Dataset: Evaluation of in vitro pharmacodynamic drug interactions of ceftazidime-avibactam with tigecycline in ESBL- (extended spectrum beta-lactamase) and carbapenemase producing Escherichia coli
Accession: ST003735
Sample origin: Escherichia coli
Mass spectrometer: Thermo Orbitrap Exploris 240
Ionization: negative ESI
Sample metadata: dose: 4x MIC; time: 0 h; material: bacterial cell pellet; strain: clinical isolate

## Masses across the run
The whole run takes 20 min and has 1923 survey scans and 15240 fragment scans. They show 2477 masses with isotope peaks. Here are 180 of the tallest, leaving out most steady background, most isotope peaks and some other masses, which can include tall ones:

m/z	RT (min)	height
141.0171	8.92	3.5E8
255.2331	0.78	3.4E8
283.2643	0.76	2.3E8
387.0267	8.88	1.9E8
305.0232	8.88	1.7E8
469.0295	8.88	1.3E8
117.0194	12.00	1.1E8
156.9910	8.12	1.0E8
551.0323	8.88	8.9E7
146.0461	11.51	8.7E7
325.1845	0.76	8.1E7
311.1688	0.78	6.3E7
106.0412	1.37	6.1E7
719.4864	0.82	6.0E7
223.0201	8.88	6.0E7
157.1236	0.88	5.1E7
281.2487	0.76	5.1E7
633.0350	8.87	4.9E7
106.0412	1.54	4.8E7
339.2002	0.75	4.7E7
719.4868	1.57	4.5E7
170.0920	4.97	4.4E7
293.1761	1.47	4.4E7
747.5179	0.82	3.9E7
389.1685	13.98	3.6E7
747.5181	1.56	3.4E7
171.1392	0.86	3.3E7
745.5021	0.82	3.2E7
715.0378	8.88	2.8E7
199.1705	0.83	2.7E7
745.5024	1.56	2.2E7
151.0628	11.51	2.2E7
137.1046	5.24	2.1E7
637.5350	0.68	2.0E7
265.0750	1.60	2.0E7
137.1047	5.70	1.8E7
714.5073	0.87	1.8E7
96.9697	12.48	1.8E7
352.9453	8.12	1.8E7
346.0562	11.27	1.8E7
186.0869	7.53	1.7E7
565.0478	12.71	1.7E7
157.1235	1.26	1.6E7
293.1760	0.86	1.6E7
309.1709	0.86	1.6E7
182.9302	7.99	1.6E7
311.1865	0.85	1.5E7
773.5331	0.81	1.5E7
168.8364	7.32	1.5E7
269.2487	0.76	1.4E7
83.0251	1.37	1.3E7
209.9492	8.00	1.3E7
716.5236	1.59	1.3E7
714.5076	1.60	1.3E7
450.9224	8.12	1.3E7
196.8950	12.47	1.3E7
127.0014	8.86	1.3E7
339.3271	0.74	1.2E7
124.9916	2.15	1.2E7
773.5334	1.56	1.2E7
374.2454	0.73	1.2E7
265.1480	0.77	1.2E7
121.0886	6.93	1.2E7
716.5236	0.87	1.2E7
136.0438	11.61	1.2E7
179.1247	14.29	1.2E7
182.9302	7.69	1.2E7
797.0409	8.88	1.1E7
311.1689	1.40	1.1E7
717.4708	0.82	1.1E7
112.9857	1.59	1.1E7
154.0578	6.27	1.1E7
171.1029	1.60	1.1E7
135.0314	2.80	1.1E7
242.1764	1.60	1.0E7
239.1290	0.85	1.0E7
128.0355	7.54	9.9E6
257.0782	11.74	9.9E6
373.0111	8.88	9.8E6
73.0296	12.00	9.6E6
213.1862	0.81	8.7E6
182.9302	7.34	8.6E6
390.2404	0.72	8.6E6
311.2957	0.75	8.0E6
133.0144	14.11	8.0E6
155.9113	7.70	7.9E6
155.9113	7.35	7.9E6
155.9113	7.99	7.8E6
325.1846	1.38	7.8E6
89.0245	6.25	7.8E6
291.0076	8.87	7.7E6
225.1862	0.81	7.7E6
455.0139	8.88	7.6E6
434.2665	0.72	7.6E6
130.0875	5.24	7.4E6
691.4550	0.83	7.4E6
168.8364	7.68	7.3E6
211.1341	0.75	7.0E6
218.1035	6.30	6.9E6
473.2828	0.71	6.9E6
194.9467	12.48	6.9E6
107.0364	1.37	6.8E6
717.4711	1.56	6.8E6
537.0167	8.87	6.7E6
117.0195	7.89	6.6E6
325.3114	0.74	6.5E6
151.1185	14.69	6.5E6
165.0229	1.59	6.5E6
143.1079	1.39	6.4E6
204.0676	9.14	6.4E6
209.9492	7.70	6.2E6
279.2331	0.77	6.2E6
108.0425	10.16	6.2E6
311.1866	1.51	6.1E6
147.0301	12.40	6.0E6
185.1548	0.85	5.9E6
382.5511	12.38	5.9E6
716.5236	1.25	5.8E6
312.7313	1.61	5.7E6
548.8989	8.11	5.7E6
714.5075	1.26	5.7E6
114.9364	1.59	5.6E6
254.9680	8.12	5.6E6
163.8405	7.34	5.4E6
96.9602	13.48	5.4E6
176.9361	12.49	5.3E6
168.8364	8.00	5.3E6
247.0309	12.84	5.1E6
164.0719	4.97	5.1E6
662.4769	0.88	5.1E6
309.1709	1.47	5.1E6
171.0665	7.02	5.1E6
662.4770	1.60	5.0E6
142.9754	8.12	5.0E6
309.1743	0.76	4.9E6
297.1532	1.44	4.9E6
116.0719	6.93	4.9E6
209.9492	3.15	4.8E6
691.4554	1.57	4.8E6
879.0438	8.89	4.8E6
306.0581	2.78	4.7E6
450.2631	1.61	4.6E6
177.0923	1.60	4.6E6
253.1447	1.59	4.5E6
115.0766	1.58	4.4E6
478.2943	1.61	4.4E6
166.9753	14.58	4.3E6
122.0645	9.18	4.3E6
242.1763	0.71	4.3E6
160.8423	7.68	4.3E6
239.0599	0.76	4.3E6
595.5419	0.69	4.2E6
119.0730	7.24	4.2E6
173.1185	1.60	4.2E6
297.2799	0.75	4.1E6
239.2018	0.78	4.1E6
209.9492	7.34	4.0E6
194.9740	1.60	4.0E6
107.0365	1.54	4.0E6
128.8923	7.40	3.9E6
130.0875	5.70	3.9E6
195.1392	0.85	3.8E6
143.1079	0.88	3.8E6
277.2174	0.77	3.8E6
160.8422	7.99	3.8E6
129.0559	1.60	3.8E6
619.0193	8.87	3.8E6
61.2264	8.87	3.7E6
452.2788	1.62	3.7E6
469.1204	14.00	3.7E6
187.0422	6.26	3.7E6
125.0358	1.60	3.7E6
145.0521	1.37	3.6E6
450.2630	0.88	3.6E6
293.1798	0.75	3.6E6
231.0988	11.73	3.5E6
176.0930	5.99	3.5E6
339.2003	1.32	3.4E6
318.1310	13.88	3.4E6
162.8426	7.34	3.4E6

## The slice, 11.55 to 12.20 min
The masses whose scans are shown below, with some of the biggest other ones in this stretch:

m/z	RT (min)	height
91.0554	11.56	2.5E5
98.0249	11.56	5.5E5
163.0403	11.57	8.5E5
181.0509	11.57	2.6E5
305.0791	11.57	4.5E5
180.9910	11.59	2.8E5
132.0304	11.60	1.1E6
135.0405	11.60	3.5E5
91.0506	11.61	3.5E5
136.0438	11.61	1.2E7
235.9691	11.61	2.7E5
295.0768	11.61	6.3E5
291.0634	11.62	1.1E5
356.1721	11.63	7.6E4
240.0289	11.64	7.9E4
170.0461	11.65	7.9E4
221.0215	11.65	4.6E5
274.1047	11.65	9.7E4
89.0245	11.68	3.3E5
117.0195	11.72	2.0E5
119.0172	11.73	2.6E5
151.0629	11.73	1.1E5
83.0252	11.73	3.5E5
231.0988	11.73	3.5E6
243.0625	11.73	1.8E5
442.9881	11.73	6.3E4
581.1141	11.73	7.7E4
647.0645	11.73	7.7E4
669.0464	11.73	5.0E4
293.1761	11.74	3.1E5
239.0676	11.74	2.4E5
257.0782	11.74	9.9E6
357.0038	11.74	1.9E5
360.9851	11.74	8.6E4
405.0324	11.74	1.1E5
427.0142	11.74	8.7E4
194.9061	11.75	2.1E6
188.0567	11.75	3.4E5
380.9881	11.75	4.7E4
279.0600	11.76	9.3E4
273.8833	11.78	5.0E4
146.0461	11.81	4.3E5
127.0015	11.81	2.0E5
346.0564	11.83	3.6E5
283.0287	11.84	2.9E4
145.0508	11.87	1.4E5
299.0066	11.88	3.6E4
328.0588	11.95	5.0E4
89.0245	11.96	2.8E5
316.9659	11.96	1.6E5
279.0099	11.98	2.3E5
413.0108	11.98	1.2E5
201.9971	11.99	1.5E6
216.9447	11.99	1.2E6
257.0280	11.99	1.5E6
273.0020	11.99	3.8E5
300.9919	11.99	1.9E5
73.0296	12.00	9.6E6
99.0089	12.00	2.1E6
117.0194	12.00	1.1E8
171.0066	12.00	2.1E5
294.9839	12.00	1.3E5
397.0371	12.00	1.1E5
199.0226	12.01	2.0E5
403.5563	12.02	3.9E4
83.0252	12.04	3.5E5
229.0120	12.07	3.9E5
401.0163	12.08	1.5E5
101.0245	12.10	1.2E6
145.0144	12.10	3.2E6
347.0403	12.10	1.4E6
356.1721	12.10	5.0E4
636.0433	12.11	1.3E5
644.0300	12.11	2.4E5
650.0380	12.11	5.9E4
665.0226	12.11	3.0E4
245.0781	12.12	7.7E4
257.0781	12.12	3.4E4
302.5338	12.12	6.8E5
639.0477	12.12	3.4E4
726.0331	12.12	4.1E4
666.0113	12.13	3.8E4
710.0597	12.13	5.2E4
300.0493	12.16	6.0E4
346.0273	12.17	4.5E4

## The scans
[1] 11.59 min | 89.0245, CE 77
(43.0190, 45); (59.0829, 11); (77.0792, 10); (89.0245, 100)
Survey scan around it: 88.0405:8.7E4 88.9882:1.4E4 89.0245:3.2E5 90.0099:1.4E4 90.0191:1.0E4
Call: Ion formula C3H5O3-; adduct and structure open. Confidence 1.00.
Peak assignments: 89.0245 = C3H5O3- (precursor) | 43.0190 = C2H3O- (CH2O2 lost)

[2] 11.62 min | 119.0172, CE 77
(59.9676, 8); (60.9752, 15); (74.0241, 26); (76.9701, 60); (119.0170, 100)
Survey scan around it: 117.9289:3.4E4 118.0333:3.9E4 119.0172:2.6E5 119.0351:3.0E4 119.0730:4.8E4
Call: Ion formula probably C4H7O2S-. Confidence 0.51. Likely class: Sulfonyls.
Peak assignments: 119.0170 = C4H7O2S- (precursor) | 76.9701 = CHO2S- (C3H6 lost) | 60.9752 = CHOS- (C3H6O lost)

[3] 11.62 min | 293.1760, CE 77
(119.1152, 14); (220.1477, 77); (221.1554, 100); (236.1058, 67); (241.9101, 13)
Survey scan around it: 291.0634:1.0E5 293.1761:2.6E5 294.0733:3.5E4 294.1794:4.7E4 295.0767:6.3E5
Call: Candidate ion formulas, none certain: C17H25O4-, score 0.90.

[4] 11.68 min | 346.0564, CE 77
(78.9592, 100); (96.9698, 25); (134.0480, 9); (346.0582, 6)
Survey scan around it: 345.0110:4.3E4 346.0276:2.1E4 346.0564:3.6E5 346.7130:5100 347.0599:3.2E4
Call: Likely adenosine 5'-monophosphate, Nc1ncnc2c1ncn2C1OC(COP(=O)(O)O)C(O)C1O (C10H14N5O7P, [M-H]-). Confidence 0.86. Likely class: Purine nucleotides.
Structure candidates for C10H14N5O7P [M-H]-, most likely first: adenosine 5'-monophosphate, Nc1ncnc2c1ncn2C1OC(COP(=O)(O)O)C(O)C1O 0.86 | not listed 0.14
Peak assignments: 346.0582 = C10H13N5O7P- (precursor) | 134.0480 = C5H4N5- deprotonated adenine | 96.9698 = H2O4P- dihydrogen phosphate | 78.9592 = O3P- metaphosphate

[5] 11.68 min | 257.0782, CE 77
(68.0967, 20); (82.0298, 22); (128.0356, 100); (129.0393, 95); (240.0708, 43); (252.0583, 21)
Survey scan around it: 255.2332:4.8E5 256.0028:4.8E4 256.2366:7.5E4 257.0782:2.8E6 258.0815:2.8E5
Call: Ion formula C10H13N2O6-; adduct and structure open.

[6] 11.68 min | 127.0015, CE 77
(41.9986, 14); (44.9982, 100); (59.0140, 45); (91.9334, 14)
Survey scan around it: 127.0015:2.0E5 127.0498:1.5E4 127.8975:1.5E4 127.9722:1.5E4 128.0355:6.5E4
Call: Likely salt cluster ion: C3H4O4Na-. Confidence 0.97.

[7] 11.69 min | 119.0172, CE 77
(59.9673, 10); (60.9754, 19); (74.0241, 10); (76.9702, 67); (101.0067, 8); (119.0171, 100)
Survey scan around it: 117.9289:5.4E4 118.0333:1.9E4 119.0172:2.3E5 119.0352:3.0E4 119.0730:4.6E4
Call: Ion formula probably C4H7O2S-. Confidence 0.51. Likely class: Sulfonyls.
Peak assignments: 119.0171 = C4H7O2S- (precursor) | 101.0067 = C4H5OS- (H2O lost) | 76.9702 = CHO2S- (C3H6 lost) | 60.9754 = CHOS- (C3H6O lost)

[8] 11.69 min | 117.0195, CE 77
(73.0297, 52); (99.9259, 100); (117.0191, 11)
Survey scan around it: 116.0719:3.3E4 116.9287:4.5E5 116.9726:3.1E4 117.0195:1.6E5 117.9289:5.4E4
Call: Ion formula C4H5O4-; adduct and structure open. The spectrum may be mixed.

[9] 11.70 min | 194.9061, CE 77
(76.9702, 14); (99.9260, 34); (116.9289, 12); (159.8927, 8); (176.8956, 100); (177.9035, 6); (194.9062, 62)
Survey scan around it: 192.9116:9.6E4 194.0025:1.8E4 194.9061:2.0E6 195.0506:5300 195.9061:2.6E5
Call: Reads as inorganic or metal-containing ion. Confidence 0.80.

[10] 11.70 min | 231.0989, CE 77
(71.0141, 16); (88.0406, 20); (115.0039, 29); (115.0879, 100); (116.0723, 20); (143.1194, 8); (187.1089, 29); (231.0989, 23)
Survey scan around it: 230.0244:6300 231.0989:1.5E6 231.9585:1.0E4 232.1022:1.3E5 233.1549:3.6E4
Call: Ion formula C9H15N2O5-; adduct and structure open. Confidence 1.00. Likely class: Carboxylic acids and derivatives.
Peak assignments: 231.0989 = C9H15N2O5- (precursor) | 187.1089 = C8H15N2O3- (CO2 lost) | 143.1194 = C7H15N2O- (C2O4 lost) | 116.0723 = C5H10NO2- | 115.0879 = C5H11N2O- | 115.0039 = C4H3O4- | 88.0406 = C3H6NO2- | 71.0141 = C3H3O2-

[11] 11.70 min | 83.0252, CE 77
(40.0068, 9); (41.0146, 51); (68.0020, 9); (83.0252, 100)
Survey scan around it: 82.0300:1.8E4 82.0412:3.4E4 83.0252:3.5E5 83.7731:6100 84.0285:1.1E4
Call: Ion C3H3N2O-, likely [M-H]- of C3H4N2O; structure open. Confidence 0.99.
Structure candidates for C3H4N2O [M-H]-, most likely first: N-cyanoacetamide, CC(=O)NC#N 0.43 | not listed 0.57
Peak assignments: 83.0252 = C3H3N2O- (precursor) | 68.0020 = C2N2O-•

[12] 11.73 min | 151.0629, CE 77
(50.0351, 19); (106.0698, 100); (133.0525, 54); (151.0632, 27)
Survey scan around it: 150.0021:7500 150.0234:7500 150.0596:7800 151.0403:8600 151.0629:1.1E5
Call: Ion formula probably C6H7N4O-. This scan alone may not settle the call. Much of the strong signal is not assigned to this ion.

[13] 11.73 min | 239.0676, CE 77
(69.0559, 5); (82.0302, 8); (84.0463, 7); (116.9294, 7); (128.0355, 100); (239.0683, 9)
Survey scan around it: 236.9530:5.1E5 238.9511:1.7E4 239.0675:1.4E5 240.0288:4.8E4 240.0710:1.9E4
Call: Ion C10H11N2O5-, likely [M-H]- of C10H12N2O5; structure open. Confidence 0.85.
Structure candidates for C10H12N2O5 [M-H]-, most likely first: O=C1CCC(C(=O)OC(=O)C2CCC(=O)N2)N1 0.32 | O=C1CCC(C(=O)N2C(=O)CCC2C(=O)O)N1 0.12 | O=C1CCCN1C(=O)OC(=O)N1CCCC1=O 0.03 | not listed 0.53
Peak assignments: 239.0683 = C10H11N2O5- (precursor) | 128.0355 = C5H6NO3- | 84.0463 = C4H6NO- | 82.0302 = C4H4NO-

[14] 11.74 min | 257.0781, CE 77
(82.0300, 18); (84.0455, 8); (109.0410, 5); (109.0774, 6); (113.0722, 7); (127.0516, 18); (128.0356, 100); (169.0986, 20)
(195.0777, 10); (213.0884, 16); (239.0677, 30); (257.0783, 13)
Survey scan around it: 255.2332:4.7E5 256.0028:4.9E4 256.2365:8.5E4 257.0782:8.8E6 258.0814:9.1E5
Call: Ion formula C10H13N2O6-; adduct and structure open. Confidence 1.00. Likely class: Carboxylic acids and derivatives.
Peak assignments: 257.0783 = C10H13N2O6- (precursor) | 239.0677 = C10H11N2O5- (H2O lost) | 213.0884 = C9H13N2O4- (CO2 lost) | 195.0777 = C9H11N2O3- (CH2O3 lost) | 169.0986 = C8H13N2O2- (C2O4 lost) | 128.0356 = C5H6NO3- | 127.0516 = C5H7N2O2- | 113.0722 = C5H9N2O- | 109.0774 = C6H9N2- | 109.0410 = C5H5N2O- | 84.0455 = C4H6NO- | 82.0300 = C4H4NO-

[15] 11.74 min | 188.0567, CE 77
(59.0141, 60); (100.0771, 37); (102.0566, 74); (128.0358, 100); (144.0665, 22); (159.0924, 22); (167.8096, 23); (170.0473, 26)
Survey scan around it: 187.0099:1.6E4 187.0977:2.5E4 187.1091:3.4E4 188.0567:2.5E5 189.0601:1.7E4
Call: Level 2: N-acetyl-dl-glutamic acid | C7H11NO5 | [M-H]- | CC(=O)NC(CCC(=O)O)C(=O)O. (Organic acids and derivatives > Carboxylic acids and derivatives).
Peak assignments: 144.0665 = C6H10NO3- (CO2 lost) | 128.0358 = C5H6NO3- (C2H4O2 lost) | 102.0566 = C4H8NO2- (C3H2O3 lost) | 100.0771 = C5H10NO- (C2O4 lost) | 59.0141 = C2H3O2- acetate or sugar cross-ring ion

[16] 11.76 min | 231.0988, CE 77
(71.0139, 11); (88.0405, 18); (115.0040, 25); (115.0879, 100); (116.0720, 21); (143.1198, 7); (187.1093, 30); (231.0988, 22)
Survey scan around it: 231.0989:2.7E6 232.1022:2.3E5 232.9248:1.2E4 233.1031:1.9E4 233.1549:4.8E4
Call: Ion formula C9H15N2O5-; adduct and structure open. Confidence 1.00. Likely class: Carboxylic acids and derivatives.
Peak assignments: 231.0988 = C9H15N2O5- (precursor) | 187.1093 = C8H15N2O3- (CO2 lost) | 143.1198 = C7H15N2O- (C2O4 lost) | 116.0720 = C5H10NO2- | 115.0879 = C5H11N2O- | 115.0040 = C4H3O4- | 88.0405 = C3H6NO2- | 71.0139 = C3H3O2-

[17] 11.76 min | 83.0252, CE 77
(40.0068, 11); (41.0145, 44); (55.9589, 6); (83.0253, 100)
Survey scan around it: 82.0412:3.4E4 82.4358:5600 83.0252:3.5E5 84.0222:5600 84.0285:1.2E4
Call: Ion formula C3H3N2O-; adduct and structure open. Confidence 1.00.
Structure candidates for C3H4N2O [M-H]-, most likely first: 1,3-Dihydroimidazol-2-one, O=c1[nH]cc[nH]1 0.28 | Cyanoacetamide, N#CCC(N)=O 0.04 | 4H-1,3-oxazol-5-imine, N=C1CN=CO1 0.03 | not listed 0.65

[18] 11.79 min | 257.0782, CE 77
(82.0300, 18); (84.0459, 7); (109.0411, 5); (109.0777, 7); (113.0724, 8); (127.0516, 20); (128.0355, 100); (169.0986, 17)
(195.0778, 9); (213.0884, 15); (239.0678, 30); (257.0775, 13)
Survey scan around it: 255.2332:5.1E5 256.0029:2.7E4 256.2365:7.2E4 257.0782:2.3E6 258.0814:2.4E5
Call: Ion formula C10H13N2O6-; adduct and structure open. Confidence 1.00. Likely class: Carboxylic acids and derivatives.
Peak assignments: 257.0775 = C10H13N2O6- (precursor) | 239.0678 = C10H11N2O5- (H2O lost) | 213.0884 = C9H13N2O4- (CO2 lost) | 195.0778 = C9H11N2O3- (CH2O3 lost) | 169.0986 = C8H13N2O2- (C2O4 lost) | 128.0355 = C5H6NO3- | 127.0516 = C5H7N2O2- | 113.0724 = C5H9N2O- | 109.0777 = C6H9N2- | 109.0411 = C5H5N2O- | 84.0459 = C4H6NO- | 82.0300 = C4H4NO-

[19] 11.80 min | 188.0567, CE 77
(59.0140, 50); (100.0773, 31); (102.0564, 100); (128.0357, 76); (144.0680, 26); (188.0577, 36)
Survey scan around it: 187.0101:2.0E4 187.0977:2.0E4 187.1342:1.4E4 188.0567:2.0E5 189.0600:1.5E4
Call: Putatively N-acetyl-dl-glutamic acid (C7H11NO5, [M-H]-): C(CC(=O)O)C(NC(C)=O)C(=O)O. (Carboxylic acids and derivatives).
Peak assignments: 188.0577 = C7H10NO5- (precursor) | 128.0357 = C5H6NO3- (C2H4O2 lost) | 102.0564 = C4H8NO2- (C3H2O3 lost) | 100.0773 = C5H10NO- (C2O4 lost) | 59.0140 = C2H3O2- acetate or sugar cross-ring ion

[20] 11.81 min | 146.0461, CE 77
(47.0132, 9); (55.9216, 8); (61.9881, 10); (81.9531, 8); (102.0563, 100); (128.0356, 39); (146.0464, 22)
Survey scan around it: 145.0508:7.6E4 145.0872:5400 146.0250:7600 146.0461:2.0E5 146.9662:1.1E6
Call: Ion formula C5H8NO4-; adduct and structure open. Confidence 1.00. Likely class: Carboxylic acids and derivatives.
Peak assignments: 146.0464 = C5H8NO4- (precursor) | 128.0356 = C5H6NO3- (H2O lost) | 102.0563 = C4H8NO2- (CO2 lost) | 47.0132 = CH3O2- (C4H5NO2 lost)

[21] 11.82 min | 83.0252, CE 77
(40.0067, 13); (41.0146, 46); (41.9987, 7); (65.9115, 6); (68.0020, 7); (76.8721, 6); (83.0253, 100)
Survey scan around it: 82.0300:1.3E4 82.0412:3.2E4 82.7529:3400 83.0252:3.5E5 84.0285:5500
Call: Ion C3H3N2O-, likely [M-H]- of C3H4N2O; structure open. Confidence 0.97.
Structure candidates for C3H4N2O [M-H]-, most likely first: N-cyanoacetamide, CC(=O)NC#N 0.43 | not listed 0.57
Peak assignments: 83.0253 = C3H3N2O- (precursor) | 68.0020 = C2N2O-• | 41.9987 = CNO- (C2H3N lost)

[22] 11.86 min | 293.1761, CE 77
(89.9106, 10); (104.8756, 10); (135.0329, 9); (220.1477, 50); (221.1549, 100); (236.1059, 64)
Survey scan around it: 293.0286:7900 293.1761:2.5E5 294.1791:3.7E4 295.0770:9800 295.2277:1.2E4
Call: Formula only (level 4): ion C17H25O4-; adduct uncertain.
Peak assignments: 236.1059 = C13H16O4-• | 221.1549 = C14H21O2- (C3H4O2 lost) | 220.1477 = C14H20O2-•

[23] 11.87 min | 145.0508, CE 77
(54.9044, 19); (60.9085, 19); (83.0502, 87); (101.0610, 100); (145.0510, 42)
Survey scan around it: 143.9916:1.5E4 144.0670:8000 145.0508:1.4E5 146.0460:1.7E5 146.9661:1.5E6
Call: Ion formula C6H9O4-; adduct and structure open. Confidence 1.00.
Peak assignments: 145.0510 = C6H9O4- (precursor) | 101.0610 = C5H9O2- (CO2 lost) | 83.0502 = C5H7O- (CH2O3 lost)

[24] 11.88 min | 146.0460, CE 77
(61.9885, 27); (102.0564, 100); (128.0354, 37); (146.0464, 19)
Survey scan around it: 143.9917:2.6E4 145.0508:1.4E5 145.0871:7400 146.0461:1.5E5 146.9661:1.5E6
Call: Ion formula C5H8NO4-; adduct and structure open. Confidence 1.00. Likely class: Carboxylic acids and derivatives.
Peak assignments: 146.0464 = C5H8NO4- (precursor) | 128.0354 = C5H6NO3- (H2O lost) | 102.0564 = C4H8NO2- (CO2 lost)

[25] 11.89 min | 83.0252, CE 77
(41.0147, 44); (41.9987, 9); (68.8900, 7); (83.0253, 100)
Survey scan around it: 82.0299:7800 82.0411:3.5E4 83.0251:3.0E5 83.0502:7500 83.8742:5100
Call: Ion formula C3H3N2O-; adduct and structure open. Confidence 1.00.
Structure candidates for C3H4N2O [M-H]-, most likely first: 1,3-Dihydroimidazol-2-one, O=c1[nH]cc[nH]1 0.28 | Cyanoacetamide, N#CCC(N)=O 0.04 | 4H-1,3-oxazol-5-imine, N=C1CN=CO1 0.04 | not listed 0.64
Peak assignments: 83.0253 = C3H3N2O- (precursor) | 41.9987 = CNO- (C2H3N lost)

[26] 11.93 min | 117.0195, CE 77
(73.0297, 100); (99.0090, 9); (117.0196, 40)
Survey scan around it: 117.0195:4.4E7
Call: Ion C4H5O4-, likely [M-H]- of C4H6O4; structure open. Confidence 0.99.
Structure candidates for C4H6O4 [M-H]-, most likely first: Succinic acid, O=C(O)CCC(=O)O 0.36 | not listed 0.64
Peak assignments: 117.0196 = C4H5O4- (precursor) | 99.0090 = C4H3O3- (H2O lost) | 73.0297 = C3H5O2- (CO2 lost)

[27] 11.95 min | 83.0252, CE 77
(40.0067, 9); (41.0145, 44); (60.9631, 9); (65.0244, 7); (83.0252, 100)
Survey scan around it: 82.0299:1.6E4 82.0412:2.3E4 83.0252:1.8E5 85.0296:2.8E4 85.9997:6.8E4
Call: Ion C3H3N2O-, likely [M-H]- of C3H4N2O; structure open. Confidence 0.97.
Structure candidates for C3H4N2O [M-H]-, most likely first: N-cyanoacetamide, CC(=O)NC#N 0.11 | not listed 0.89

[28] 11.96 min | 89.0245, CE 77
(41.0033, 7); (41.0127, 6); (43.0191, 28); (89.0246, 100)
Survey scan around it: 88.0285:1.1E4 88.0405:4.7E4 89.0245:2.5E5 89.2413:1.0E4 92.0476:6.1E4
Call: Ion formula C3H5O3-; adduct and structure open. Confidence 1.00.
Peak assignments: 89.0246 = C3H5O3- (precursor) | 43.0191 = C2H3O- (CH2O2 lost) | 41.0033 = C2HO- (CH4O2 lost)

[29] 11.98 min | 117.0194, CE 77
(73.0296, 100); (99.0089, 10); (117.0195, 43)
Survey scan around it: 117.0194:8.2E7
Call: Ion C4H5O4-, likely [M-H]- of C4H6O4; structure open. Confidence 0.99.
Structure candidates for C4H6O4 [M-H]-, most likely first: Succinic acid, O=C(O)CCC(=O)O 0.36 | not listed 0.64
Peak assignments: 117.0195 = C4H5O4- (precursor) | 99.0089 = C4H3O3- (H2O lost) | 73.0296 = C3H5O2- (CO2 lost)

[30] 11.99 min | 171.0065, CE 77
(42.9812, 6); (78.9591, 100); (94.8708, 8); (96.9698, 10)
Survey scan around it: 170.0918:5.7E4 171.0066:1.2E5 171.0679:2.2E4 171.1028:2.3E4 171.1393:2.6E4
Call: Ion formula C3H8O6P-; adduct and structure open. Confidence 1.00.
Peak assignments: 96.9698 = H2O4P- (C3H6O2 lost) | 78.9591 = O3P- (C3H8O3 lost)

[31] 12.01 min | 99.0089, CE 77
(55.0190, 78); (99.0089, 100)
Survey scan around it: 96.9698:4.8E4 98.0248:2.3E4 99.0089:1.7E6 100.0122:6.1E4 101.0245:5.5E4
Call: Comes out with scan 29, whose fragments include this mass, so it may be a piece formed before the scan. From this scan alone: Ion C4H3O3-, likely [M-H]- of C4H4O3; structure open. Confidence 0.96.
Structure candidates for C4H4O3 [M-H]-, most likely first: Succinic anhydride, O=C1CCC(=O)O1 0.08 | 4-oxooxetane-2-carbaldehyde, O=CC1CC(=O)O1 0.08 | O=C(O)C1=CC1O (in silico) 0.03 | not listed 0.81
Peak assignments: 99.0089 = C4H3O3- (precursor) | 55.0190 = C3H3O- (CO2 lost)

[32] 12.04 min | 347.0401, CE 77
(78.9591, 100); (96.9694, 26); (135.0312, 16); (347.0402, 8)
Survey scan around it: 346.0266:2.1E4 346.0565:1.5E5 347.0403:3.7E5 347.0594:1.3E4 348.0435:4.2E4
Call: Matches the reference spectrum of Inosine-5'-monophosphate. Formula C10H13N4O8P, ion [M-H]-, structure OC1C(COP(=O)(O)O)OC(n2cnc3c(=O)nc[nH]c32)C1O. A positional isomer or stereoisomer could give the same spectrum. (Nucleosides, nucleotides, and analogues / Purine nucleotides).
Peak assignments: 347.0402 = C10H12N4O8P- (precursor) | 135.0312 = C5H3N4O- | 96.9694 = H2O4P- dihydrogen phosphate | 78.9591 = O3P- metaphosphate

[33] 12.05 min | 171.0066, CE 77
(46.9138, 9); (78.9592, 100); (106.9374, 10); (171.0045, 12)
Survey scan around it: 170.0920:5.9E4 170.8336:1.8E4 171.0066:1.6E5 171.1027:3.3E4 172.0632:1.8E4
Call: Ion C3H8O6P-, likely [M-H]- of C3H9O6P; structure open. Confidence 0.98.
Structure candidates for C3H9O6P [M-H]-, most likely first: Glycerol 3-phosphate, O=P(O)(O)OCC(O)CO 0.36 | Glycerol 2-phosphate, O=P(O)(O)OC(CO)CO 0.09 | dimethoxymethyl dihydrogen phosphate, COC(OC)OP(=O)(O)O 0.04 | not listed 0.51
Peak assignments: 78.9592 = O3P- (C3H8O3 lost)

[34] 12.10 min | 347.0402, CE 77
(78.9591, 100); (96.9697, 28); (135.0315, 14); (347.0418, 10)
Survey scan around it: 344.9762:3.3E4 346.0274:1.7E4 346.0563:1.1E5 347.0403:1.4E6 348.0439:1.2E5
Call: Neutral formula C10H13N4O8P ([M-H]-); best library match Inosine-5'-monophosphate, SMILES O=c1nc[nH]c2c1ncn2C1OC(COP(=O)(O)O)C(O)C1O. Compound class: Nucleosides, nucleotides, and analogues > Purine nucleotides.
Peak assignments: 347.0418 = C10H12N4O8P- (precursor) | 135.0315 = C5H3N4O- | 96.9697 = H2O4P- dihydrogen phosphate | 78.9591 = O3P- metaphosphate

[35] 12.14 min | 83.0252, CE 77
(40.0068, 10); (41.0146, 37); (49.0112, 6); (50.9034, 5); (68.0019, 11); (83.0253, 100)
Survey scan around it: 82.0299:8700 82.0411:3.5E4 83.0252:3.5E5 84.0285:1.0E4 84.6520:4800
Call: Ion C3H3N2O-, likely [M-H]- of C3H4N2O; structure open. Confidence 0.97.
Structure candidates for C3H4N2O [M-H]-, most likely first: N-cyanoacetamide, CC(=O)NC#N 0.43 | not listed 0.57
Peak assignments: 83.0253 = C3H3N2O- (precursor) | 68.0019 = C2N2O-•

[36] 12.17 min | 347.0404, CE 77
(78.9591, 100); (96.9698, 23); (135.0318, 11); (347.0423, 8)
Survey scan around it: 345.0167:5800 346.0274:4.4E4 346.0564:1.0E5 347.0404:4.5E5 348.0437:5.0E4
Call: [M-H]- of C10H13N4O8P: Inosine-5'-monophosphate, O=c1nc[nH]c2c1ncn2C1OC(COP(=O)(O)O)C(O)C1O. Confidence 0.91. Likely class: Purine nucleotides.
Structure candidates for C10H13N4O8P [M-H]-, most likely first: Inosine-5'-monophosphate, O=c1nc[nH]c2c1ncn2C1OC(COP(=O)(O)O)C(O)C1O 0.91 | not listed 0.09
Peak assignments: 347.0423 = C10H12N4O8P- (precursor) | 135.0318 = C5H3N4O- | 96.9698 = H2O4P- dihydrogen phosphate | 78.9591 = O3P- metaphosphate

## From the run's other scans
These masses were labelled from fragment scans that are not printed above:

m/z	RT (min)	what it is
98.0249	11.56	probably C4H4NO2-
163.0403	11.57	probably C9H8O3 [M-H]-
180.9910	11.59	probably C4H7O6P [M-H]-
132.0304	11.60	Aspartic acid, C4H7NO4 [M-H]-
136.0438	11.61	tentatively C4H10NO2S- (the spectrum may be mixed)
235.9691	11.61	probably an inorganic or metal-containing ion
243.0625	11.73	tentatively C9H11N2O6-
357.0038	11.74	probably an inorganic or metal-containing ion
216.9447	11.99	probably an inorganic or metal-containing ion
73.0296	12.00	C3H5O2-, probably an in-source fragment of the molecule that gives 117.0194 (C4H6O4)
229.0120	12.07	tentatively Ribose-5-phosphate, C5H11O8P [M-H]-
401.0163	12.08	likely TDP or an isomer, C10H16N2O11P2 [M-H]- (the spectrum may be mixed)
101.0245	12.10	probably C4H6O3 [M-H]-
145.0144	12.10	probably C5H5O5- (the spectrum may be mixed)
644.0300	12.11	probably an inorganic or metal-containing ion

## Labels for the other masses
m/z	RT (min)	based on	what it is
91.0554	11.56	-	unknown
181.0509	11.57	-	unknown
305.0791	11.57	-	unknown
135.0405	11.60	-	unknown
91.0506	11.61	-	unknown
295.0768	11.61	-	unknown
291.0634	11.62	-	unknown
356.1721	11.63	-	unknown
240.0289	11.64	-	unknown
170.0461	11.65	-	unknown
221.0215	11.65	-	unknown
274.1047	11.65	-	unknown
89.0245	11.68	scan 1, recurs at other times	C3H5O3- (perhaps background, or a peak's tail)
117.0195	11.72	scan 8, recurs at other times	probably C4H5O4- (the spectrum may be mixed) (perhaps background, or a peak's tail)
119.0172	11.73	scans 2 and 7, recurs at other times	tentatively C4H7O2S- (perhaps background, or a peak's tail)
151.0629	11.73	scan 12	tentatively C6H7N4O- (the spectrum may be mixed)
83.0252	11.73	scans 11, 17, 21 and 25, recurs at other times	probably C3H4N2O [M-H]- (perhaps background, or a peak's tail)
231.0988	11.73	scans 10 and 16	C9H15N2O5-
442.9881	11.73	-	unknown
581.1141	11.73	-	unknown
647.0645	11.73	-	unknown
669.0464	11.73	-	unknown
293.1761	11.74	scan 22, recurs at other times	C17H25O4- (perhaps background, or a peak's tail)
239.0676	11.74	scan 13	probably C10H12N2O5 [M-H]-
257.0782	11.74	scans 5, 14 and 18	probably C10H13N2O6-
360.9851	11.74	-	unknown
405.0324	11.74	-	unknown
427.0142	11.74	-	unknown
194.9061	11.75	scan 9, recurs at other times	probably an inorganic or metal-containing ion (perhaps background, or a peak's tail)
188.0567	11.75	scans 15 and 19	putatively N-acetyl-dl-glutamic acid, C7H11NO5 [M-H]-
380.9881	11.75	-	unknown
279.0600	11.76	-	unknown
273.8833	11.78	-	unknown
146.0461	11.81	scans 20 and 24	C5H8NO4-
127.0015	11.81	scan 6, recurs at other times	probably a salt cluster ion (perhaps background, or a peak's tail)
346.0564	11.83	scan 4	likely adenosine 5'-monophosphate, C10H14N5O7P [M-H]-
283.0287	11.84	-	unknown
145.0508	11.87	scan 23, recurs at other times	C6H9O4- (perhaps background, or a peak's tail)
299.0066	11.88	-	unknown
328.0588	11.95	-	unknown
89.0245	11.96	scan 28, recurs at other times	C3H5O3- (perhaps background, or a peak's tail)
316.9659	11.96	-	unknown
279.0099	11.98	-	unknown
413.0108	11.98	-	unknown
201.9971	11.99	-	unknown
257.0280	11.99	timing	probably [2M+Na-2H]- of the molecule that gives 117.0194 (C4H6O4)
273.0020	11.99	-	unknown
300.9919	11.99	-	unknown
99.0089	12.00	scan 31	probably C4H4O3 [M-H]-
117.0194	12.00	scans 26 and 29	probably C4H6O4 [M-H]-
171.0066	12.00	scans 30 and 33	probably C3H9O6P [M-H]-
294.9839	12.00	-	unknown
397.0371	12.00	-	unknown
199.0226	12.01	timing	probably [M-H+CH3COONa]- of the molecule that gives 117.0194 (C4H6O4)
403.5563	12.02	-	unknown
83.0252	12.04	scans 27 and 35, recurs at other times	probably C3H4N2O [M-H]- (perhaps background, or a peak's tail)
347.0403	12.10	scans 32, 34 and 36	putatively Inosine-5'-monophosphate, C10H13N4O8P [M-H]-
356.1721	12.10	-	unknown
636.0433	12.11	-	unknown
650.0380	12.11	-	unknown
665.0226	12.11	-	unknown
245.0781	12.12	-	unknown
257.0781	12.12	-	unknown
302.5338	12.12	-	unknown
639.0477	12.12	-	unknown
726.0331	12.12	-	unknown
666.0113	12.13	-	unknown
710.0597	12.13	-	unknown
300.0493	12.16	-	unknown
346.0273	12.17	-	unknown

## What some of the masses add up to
- At 12.00 min, 4 masses probably come from one molecule, C4H6O4: 117.0194 [M-H]-, 199.0226 [M-H+CH3COONa]-, 257.0280 [2M+Na-2H]- and 73.0296 fragment.